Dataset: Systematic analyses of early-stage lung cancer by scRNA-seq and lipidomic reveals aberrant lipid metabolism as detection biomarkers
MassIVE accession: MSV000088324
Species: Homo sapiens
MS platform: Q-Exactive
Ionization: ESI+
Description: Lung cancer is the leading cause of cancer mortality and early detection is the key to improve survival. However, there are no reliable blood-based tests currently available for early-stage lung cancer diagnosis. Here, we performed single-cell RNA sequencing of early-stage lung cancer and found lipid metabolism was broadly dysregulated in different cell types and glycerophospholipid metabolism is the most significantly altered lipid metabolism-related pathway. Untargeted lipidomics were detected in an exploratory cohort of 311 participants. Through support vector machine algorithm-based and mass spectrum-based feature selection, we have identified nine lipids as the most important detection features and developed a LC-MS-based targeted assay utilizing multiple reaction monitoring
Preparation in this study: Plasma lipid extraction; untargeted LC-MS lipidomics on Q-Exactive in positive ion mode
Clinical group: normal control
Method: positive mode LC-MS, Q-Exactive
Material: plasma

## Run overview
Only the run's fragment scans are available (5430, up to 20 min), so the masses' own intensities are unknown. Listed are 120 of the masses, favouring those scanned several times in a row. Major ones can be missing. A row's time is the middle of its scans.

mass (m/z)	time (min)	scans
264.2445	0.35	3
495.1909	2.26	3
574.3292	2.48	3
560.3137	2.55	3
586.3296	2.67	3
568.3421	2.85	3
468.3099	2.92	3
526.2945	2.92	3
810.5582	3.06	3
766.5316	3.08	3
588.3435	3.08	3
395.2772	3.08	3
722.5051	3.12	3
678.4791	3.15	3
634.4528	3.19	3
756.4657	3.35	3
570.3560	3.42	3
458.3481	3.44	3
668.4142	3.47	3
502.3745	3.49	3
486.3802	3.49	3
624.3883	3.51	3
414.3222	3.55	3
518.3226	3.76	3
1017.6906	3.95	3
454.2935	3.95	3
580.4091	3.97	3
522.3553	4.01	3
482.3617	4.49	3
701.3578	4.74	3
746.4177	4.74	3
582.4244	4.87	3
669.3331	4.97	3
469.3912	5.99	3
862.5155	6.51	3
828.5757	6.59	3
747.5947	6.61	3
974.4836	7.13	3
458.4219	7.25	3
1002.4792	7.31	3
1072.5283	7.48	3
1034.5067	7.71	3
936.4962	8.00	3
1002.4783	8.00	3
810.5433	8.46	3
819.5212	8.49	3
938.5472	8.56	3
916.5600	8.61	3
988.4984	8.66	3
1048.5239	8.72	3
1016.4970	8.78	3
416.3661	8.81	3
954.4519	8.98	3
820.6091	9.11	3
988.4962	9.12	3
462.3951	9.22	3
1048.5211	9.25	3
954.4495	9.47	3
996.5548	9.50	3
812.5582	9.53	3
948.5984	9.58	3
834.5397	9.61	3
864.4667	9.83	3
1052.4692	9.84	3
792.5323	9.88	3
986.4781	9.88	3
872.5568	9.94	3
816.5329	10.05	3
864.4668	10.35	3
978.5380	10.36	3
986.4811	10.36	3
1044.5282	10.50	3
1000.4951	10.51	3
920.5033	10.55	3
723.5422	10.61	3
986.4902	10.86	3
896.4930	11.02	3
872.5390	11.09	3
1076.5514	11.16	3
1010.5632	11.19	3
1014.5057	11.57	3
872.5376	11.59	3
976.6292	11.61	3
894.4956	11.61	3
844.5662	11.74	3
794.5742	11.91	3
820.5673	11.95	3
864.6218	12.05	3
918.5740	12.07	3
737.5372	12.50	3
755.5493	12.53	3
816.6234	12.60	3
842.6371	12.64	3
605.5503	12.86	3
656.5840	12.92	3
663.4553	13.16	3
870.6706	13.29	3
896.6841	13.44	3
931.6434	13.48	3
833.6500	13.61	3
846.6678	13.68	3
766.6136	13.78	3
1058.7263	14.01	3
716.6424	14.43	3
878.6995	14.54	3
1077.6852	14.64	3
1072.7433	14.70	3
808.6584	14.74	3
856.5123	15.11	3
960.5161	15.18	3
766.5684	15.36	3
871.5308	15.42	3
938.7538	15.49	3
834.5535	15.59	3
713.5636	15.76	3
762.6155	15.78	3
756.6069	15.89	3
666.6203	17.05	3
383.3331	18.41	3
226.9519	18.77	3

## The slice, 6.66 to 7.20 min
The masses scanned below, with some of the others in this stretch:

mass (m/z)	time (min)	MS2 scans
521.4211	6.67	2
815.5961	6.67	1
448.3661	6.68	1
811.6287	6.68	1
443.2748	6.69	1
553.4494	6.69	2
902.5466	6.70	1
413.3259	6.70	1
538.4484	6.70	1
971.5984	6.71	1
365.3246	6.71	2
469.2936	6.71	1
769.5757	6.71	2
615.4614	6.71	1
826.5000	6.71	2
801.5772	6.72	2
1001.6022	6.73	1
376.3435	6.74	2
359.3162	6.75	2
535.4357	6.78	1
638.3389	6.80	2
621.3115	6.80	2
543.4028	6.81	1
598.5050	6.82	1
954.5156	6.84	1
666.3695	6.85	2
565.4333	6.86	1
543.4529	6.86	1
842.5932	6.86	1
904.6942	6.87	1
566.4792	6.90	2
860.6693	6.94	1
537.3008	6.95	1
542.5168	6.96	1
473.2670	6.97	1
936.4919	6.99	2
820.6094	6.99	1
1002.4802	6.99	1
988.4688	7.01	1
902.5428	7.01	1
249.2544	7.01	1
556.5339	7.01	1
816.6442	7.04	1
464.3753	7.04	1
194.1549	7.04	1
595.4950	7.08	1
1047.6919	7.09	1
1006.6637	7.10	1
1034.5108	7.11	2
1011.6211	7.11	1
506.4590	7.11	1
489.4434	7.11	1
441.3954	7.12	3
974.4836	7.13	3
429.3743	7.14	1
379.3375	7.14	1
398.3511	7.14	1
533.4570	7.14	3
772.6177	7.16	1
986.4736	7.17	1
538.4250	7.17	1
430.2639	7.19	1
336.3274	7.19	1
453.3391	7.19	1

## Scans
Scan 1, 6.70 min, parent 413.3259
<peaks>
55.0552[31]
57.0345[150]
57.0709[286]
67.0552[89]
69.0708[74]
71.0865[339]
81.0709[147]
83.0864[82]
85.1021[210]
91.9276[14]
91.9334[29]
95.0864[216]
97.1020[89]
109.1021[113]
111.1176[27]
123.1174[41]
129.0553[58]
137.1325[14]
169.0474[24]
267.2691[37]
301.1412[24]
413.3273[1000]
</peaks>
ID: Composition C24H45O5+; not identified further.
Peak formulas, by exact mass:
413.3273 C24H45O5+ precursor
267.2691 C18H35O+
137.1325 C10H17+
129.0553 C6H9O3+
123.1174 C9H15+
111.1176 C8H15+
109.1021 C8H13+
97.1020 C7H13+
95.0864 C7H11+
85.1021 C6H13+
83.0864 C6H11+
81.0709 C6H9+
71.0865 C5H11+
69.0708 C5H9+
67.0552 C5H7+
57.0709 C4H9+
57.0345 C3H5O+
55.0552 C4H7+

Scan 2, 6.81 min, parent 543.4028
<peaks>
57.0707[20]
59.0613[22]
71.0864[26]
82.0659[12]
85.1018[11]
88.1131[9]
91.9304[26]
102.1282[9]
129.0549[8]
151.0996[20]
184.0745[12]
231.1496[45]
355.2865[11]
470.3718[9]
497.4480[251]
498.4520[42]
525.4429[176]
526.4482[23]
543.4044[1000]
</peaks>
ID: Ion formula probably C32H56NaO5+. Another ion of the same compound would help confirm this.

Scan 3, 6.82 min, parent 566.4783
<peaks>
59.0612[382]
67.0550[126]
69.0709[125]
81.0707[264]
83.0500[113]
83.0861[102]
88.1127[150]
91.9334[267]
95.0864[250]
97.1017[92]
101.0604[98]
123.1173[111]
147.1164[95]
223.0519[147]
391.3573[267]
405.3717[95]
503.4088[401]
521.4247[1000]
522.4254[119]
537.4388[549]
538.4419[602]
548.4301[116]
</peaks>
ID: Ion formula probably C34H64NO5+.
Peak formulas, by exact mass:
521.4247 C32H57O5+
391.3573 C26H47O2+
123.1173 C9H15+
101.0604 C5H9O2+
97.1017 C7H13+
95.0864 C7H11+
88.1127 C5H14N+
83.0861 C6H11+
83.0500 C5H7O+
81.0707 C6H9+
69.0709 C5H9+
67.0550 C5H7+

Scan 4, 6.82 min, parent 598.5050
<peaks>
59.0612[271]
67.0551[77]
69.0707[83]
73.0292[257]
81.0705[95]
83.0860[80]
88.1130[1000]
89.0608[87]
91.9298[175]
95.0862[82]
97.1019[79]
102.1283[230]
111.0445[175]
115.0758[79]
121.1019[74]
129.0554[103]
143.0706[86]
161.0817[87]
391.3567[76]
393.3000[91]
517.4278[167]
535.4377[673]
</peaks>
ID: Candidate ion formulas, none certain: C35H68NO6+ 0.60. Assuming C35H68NO6+: peaks explained: 535.4377 C33H59O5+, 517.4278 C33H57O4+, 161.0817 C7H13O4+, 143.0706 C7H11O3+, 129.0554 C6H9O3+, 121.1019 C9H13+, 115.0758 C6H11O2+, 111.0445 C6H7O2+, 97.1019 C7H13+, 95.0862 C7H11+, 83.0860 C6H11+, 81.0705 C6H9+, 73.0292 C3H5O2+, 69.0707 C5H9+, 67.0551 C5H7+. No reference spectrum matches.

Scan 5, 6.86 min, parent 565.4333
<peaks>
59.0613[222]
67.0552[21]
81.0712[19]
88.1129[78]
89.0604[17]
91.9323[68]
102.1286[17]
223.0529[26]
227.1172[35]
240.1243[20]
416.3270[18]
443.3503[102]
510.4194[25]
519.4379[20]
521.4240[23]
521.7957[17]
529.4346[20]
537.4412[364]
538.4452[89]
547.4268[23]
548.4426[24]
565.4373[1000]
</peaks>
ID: Neutral losses: CO to 537.4412. By mass alone: 88.1129 C5H14N+, 81.0712 C6H9+, 67.0552 C5H7+, 59.0613 C2H7N2+. No formula scored well. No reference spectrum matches.

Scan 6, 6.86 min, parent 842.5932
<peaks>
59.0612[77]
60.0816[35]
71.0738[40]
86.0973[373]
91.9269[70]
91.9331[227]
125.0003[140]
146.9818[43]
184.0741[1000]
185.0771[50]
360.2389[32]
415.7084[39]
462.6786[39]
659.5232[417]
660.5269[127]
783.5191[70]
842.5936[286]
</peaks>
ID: By mass alone: 86.0973 C5H12N+, 59.0612 C2H7N2+. No formula scored well. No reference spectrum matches.

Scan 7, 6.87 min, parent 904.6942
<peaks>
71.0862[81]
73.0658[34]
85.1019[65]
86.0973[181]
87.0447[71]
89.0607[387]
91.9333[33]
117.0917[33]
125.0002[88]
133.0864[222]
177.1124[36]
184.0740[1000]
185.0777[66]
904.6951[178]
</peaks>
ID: By mass alone: 89.0607 C4H9O2+, 87.0447 C4H7O2+, 86.0973 C5H12N+, 85.1019 C6H13+, 71.0862 C5H11+. Commonly read as 89.0607 (polyethylene glycol unit), though other structures fit. No formula scored well. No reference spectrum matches.

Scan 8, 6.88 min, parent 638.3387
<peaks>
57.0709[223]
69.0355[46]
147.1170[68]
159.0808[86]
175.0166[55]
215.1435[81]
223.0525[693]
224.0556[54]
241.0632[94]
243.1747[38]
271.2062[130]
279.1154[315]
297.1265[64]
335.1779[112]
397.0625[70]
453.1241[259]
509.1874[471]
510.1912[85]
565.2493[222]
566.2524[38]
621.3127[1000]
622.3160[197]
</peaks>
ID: [M+NH4]+ of C33H50O7P2; best candidate, uncertain: CC(C)(C)c1ccc(OP2OCC3(CO2)COP(=O)(Oc2ccc(C(C)(C)C)cc2C(C)(C)C)OC3)c(C(C)(C)C)c1.
Peak formulas, by exact mass:
621.3127 C33H51O7P2+
565.2493 C29H43O7P2+
509.1874 C25H35O7P2+
453.1241 C21H27O7P2+
397.0625 C17H19O7P2+
297.1265 C15H22O4P+
271.2062 C19H27O+
241.0632 C11H14O4P+
215.1435 C15H19O+
175.0166 C6H8O4P+
159.0808 C11H11O+
147.1170 C11H15+
57.0709 C4H9+
Candidates for C33H50O7P2 [M+NH4]+, with the chance of each:
CC(C)(C)c1ccc(OP2OCC3(CO2)COP(=O)(Oc2ccc(C(C)(C)C)cc2C(C)(C)C)OC3)c(C(C)(C)C)c1, p=0.55
not listed, p=0.45

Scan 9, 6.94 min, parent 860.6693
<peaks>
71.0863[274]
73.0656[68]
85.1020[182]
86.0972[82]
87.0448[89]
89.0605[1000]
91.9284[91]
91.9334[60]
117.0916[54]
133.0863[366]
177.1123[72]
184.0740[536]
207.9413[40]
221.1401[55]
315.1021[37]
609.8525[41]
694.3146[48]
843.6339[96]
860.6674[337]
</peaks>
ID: By mass alone: 89.0605 C4H9O2+, 87.0448 C4H7O2+, 86.0972 C5H12N+, 85.1020 C6H13+, 71.0863 C5H11+. Commonly read as 89.0605 (polyethylene glycol unit), though other structures fit. No formula scored well. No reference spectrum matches.

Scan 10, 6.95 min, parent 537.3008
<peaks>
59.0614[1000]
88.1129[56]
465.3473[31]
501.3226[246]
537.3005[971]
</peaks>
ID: By mass alone: 88.1129 C5H14N+, 59.0614 C2H7N2+. No formula scored well. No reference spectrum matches.

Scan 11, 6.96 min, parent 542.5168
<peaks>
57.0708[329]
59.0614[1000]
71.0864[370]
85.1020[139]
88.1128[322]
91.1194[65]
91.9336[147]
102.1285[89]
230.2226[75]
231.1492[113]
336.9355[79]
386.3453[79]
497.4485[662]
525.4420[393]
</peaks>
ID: By mass alone: 102.1285 C6H16N+, 88.1128 C5H14N+, 85.1020 C6H13+, 71.0864 C5H11+, 59.0614 C2H7N2+, 57.0708 C4H9+. No formula scored well. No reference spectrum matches.

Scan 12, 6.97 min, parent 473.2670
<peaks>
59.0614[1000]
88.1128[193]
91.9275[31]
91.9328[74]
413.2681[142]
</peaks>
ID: By mass alone: 88.1128 C5H14N+, 59.0614 C2H7N2+. No formula scored well. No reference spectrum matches.

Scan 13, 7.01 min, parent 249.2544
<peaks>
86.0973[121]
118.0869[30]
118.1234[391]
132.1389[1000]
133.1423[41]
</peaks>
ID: By mass alone: 132.1389 C7H18NO+, 118.1234 C6H16NO+. No formula scored well. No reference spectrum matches.

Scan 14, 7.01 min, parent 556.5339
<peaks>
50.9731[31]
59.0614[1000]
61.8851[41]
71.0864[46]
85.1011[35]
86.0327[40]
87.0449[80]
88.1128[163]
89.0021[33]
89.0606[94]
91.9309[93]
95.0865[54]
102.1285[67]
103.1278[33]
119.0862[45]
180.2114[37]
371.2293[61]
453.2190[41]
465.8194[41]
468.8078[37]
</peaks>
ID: By mass alone: 102.1285 C6H16N+, 95.0865 C7H11+, 89.0606 C4H9O2+, 88.1128 C5H14N+, 87.0449 C4H7O2+, 59.0614 C2H7N2+. No formula scored well. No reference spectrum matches.

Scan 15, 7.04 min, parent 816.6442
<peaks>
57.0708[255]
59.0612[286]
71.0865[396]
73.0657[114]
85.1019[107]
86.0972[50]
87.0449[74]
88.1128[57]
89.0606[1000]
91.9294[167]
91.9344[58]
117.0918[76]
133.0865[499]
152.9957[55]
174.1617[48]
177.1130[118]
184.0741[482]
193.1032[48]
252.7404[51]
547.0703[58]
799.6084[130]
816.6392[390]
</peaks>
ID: By mass alone: 89.0606 C4H9O2+, 88.1128 C5H14N+, 87.0449 C4H7O2+, 86.0972 C5H12N+, 85.1019 C6H13+, 71.0865 C5H11+, 59.0612 C2H7N2+, 57.0708 C4H9+. Commonly read as 89.0606 (polyethylene glycol unit), though other structures fit. No formula scored well. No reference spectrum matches.

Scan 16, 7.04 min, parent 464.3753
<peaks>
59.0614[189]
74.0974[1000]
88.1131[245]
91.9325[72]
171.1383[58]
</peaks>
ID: Ion formula probably C28H50NO4+. This scan alone may not settle the call.
Peak formulas, by exact mass:
171.1383 C10H19O2+
88.1131 C5H14N+
74.0974 C4H12N+

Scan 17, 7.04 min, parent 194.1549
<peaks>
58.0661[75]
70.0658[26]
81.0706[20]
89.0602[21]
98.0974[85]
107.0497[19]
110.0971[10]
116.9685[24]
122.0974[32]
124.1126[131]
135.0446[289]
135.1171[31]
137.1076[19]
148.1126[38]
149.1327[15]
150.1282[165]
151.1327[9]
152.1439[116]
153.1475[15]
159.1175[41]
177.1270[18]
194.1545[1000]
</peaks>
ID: Ion formula probably C12H20NO+.
Peak formulas, by exact mass:
194.1545 C12H20NO+ precursor
159.1175 C12H15+
152.1439 C10H18N+
150.1282 C10H16N+
149.1327 C11H17+
148.1126 C10H14N+
135.1171 C10H15+
124.1126 C8H14N+
122.0974 C8H12N+
107.0497 C7H7O+
98.0974 C6H12N+
81.0706 C6H9+
70.0658 C4H8N+
58.0661 C3H8N+

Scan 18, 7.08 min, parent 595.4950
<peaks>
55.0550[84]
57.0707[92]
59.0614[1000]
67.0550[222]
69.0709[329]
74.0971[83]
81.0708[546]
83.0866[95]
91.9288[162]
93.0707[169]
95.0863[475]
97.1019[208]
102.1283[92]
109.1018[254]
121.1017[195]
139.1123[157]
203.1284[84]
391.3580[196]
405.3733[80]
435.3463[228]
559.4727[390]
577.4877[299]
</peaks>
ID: Ion formula probably C36H67O6+.
Peak formulas, by exact mass:
577.4877 C36H65O5+
559.4727 C36H63O4+
405.3733 C27H49O2+
391.3580 C26H47O2+
203.1284 C10H19O4+
139.1123 C9H15O+
121.1017 C9H13+
109.1018 C8H13+
97.1019 C7H13+
95.0863 C7H11+
93.0707 C7H9+
83.0866 C6H11+
81.0708 C6H9+
69.0709 C5H9+
67.0550 C5H7+
57.0707 C4H9+
55.0550 C4H7+

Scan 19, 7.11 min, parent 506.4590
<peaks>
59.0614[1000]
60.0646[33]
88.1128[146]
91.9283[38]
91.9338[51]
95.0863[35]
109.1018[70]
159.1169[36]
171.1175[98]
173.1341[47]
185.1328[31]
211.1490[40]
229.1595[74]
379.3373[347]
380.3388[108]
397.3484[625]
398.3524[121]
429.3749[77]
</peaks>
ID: By mass alone: 109.1018 C8H13+, 88.1128 C5H14N+, 59.0614 C2H7N2+. No formula scored well. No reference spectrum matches.

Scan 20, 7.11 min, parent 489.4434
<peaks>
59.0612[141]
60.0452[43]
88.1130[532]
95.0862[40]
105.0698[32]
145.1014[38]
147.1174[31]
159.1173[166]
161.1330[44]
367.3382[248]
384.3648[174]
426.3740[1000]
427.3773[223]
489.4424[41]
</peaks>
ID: By mass alone: 88.1130 C5H14N+, 59.0612 C2H7N2+. Candidate ion formulas, none certain: C31H57N2O2+ 0.38. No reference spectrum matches.

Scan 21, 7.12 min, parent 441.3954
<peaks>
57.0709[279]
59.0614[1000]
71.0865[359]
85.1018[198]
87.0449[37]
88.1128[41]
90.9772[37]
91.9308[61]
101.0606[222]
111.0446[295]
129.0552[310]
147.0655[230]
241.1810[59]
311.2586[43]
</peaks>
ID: Likely formula C27H52O4 ([M+H]+, ion C27H53O4+). Class: Fatty Acyls.
Peak formulas, by exact mass:
311.2586 C19H35O3+
241.1810 C14H25O3+
147.0655 C6H11O4+
129.0552 C6H9O3+
111.0446 C6H7O2+
101.0606 C5H9O2+
85.1018 C6H13+
71.0865 C5H11+
57.0709 C4H9+
Candidates for C27H52O4 [M+H]+, with the chance of each:
CCCCCCCCCCCCCOC(=O)CCCCC(=O)OCCCCCCCC (in silico), p=0.14
not listed, p=0.86

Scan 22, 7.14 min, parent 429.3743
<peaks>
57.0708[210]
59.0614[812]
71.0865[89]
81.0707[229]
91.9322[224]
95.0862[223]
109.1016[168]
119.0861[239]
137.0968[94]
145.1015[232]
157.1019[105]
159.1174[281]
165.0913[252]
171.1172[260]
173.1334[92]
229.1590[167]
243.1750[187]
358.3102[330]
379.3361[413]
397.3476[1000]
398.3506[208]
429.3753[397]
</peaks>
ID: Ion formula probably C29H49O2+.
Peak formulas, by exact mass:
429.3753 C29H49O2+ precursor
397.3476 C28H45O+
379.3361 C28H43+
243.1750 C17H23O+
229.1590 C16H21O+
173.1334 C13H17+
171.1172 C13H15+
165.0913 C10H13O2+
159.1174 C12H15+
157.1019 C12H13+
145.1015 C11H13+
137.0968 C9H13O+
119.0861 C9H11+
109.1016 C8H13+
95.0862 C7H11+
81.0707 C6H9+
71.0865 C5H11+
57.0708 C4H9+

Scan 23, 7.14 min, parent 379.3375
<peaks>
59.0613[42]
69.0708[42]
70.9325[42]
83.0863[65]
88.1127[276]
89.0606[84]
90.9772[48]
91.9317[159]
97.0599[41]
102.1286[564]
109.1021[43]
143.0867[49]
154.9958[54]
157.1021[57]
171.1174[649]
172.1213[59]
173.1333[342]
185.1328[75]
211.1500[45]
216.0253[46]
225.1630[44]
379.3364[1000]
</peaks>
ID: Ion formula probably C28H43+. Another ion of the same compound would help confirm this.
Peak formulas, by exact mass:
379.3364 C28H43+ precursor
211.1500 C16H19+
185.1328 C14H17+
173.1333 C13H17+
171.1174 C13H15+
157.1021 C12H13+
143.0867 C11H11+
109.1021 C8H13+
83.0863 C6H11+
69.0708 C5H9+

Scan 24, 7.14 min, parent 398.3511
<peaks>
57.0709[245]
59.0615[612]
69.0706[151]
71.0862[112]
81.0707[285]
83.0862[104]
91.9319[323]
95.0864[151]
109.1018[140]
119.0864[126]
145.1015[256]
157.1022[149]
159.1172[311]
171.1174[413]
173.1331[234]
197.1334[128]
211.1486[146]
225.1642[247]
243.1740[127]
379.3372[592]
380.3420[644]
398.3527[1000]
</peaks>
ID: Neutral losses: H2O to 380.3420. By mass alone: 157.1022 C12H13+, 119.0864 C9H11+, 109.1018 C8H13+, 95.0864 C7H11+, 83.0862 C6H11+, 81.0707 C6H9+, 71.0862 C5H11+, 69.0706 C5H9+, 59.0615 C2H7N2+, 57.0709 C4H9+. No formula scored well. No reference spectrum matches.

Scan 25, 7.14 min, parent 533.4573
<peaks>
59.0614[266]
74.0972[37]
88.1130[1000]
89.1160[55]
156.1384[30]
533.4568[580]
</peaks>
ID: Composition C32H62NaO4+; not identified further. Another ion of the same compound would help confirm this. Some main peaks are unassigned, so the spectrum may be mixed.

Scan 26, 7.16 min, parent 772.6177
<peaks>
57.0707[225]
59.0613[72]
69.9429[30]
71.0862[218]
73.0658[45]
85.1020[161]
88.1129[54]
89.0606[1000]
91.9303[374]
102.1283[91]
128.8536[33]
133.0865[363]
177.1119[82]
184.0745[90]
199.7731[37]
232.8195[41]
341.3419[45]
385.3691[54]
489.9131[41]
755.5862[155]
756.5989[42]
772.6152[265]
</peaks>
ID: [M+NH4]+ of C40H82O12; a weak lead is CCCCCCCCCCCCCCCCCCOCCOCCOCCOCCOCCOCCOCCOCCOCCOCCOCCO or something close to it. Class: Organooxygen compounds.
Peak formulas, by exact mass:
772.6152 C40H86NO12+ precursor
385.3691 C24H49O3+
341.3419 C22H45O2+
133.0865 C6H13O3+
89.0606 C4H9O2+
85.1020 C6H13+
73.0658 C4H9O+
71.0862 C5H11+
57.0707 C4H9+

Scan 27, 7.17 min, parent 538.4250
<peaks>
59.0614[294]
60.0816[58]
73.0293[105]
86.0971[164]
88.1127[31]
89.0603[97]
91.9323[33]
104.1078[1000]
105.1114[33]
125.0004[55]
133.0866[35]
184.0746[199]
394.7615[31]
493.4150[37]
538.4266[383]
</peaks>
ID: Tentatively the lipid LPC O-20:0 (C28H60NO6P, [M+H]+).
Peak formulas, by exact mass:
538.4266 C28H61NO6P+ precursor
125.0004 C2H6O4P+
104.1078 C5H14NO+
86.0971 C5H12N+
73.0293 C3H5O2+
60.0816 C3H10N+

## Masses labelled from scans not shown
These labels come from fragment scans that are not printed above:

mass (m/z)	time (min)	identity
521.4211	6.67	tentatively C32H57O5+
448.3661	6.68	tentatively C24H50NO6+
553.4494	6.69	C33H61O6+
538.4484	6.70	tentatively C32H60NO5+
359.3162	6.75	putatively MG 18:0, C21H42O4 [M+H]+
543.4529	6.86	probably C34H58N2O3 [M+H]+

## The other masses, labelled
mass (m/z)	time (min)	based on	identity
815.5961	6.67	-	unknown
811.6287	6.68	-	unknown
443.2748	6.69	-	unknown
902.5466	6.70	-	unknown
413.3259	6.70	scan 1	C24H45O5+
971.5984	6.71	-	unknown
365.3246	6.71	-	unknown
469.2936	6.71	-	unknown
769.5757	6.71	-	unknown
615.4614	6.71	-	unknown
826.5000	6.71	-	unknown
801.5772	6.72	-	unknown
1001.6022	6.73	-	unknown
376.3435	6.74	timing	probably [M+NH4]+ of the molecule that gives 359.3162 (putatively MG 18:0)
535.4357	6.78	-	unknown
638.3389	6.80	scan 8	tentatively CC(C)(C)c1ccc(OP2OCC3(CO2)COP(=O)(Oc2ccc(C(C)(C)C)cc2C(C)(C)C)OC3)c(C(C)(C)C)c1, C33H50O7P2 [M+NH4]+, usually a lab contaminant
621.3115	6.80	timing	probably [M+H]+ of the molecule that gives 638.3389 (C33H50O7P2), usually a lab contaminant
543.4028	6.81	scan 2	tentatively C32H56NaO5+
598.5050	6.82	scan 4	unknown
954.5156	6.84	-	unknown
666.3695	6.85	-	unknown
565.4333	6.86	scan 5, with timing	probably [M+Na]+ of the molecule that gives 543.4529 (C34H58N2O3)
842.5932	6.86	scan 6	unknown
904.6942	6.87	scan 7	unknown
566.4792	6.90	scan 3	tentatively C34H64NO5+
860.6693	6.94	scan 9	unknown
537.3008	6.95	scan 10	unknown
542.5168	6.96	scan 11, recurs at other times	unknown (perhaps background, or a peak's tail)
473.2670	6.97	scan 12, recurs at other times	unknown (perhaps background, or a peak's tail)
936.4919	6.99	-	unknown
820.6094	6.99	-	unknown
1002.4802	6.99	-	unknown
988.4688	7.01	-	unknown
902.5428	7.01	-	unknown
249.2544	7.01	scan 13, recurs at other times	unknown (perhaps background, or a peak's tail)
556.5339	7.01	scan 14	unknown
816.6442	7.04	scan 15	unknown
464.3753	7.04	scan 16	tentatively C28H50NO4+
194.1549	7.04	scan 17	tentatively C12H20NO+
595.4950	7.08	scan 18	tentatively C36H67O6+
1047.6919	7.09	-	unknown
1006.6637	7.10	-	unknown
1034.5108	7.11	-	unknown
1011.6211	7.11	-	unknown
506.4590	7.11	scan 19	unknown
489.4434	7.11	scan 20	unknown
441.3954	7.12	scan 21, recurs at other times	probably C27H52O4 [M+H]+ (perhaps background, or a peak's tail)
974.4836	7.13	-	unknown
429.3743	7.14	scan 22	tentatively C29H49O2+
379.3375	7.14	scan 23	tentatively C28H43+
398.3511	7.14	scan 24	unknown
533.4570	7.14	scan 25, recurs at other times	probably C32H62NaO4+ (the spectrum may be mixed) (perhaps background, or a peak's tail)
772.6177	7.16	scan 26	tentatively CCCCCCCCCCCCCCCCCCOCCOCCOCCOCCOCCOCCOCCOCCOCCOCCOCCO or an isomer, C40H82O12 [M+NH4]+, usually a lab contaminant
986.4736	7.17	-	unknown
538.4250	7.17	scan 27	tentatively LPC O-20:0, C28H60NO6P [M+H]+
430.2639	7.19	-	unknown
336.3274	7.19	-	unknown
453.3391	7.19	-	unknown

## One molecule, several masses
- At 6.75 min, 2 masses probably come from one molecule, putatively MG 18:0 (C21H42O4): 359.3162 [M+H]+ and 376.3435 [M+NH4]+.
- At 6.80 min, 2 masses probably come from one molecule, tentatively CC(C)(C)c1ccc(OP2OCC3(CO2)COP(=O)(Oc2ccc(C(C)(C)C)cc2C(C)(C)C)OC3)c(C(C)(C)C)c1 (C33H50O7P2), usually a lab contaminant: 638.3389 [M+NH4]+ and 621.3115 [M+H]+.
- At 6.86 min, 2 masses probably come from one molecule, C34H58N2O3: 543.4529 [M+H]+ and 565.4333 [M+Na]+.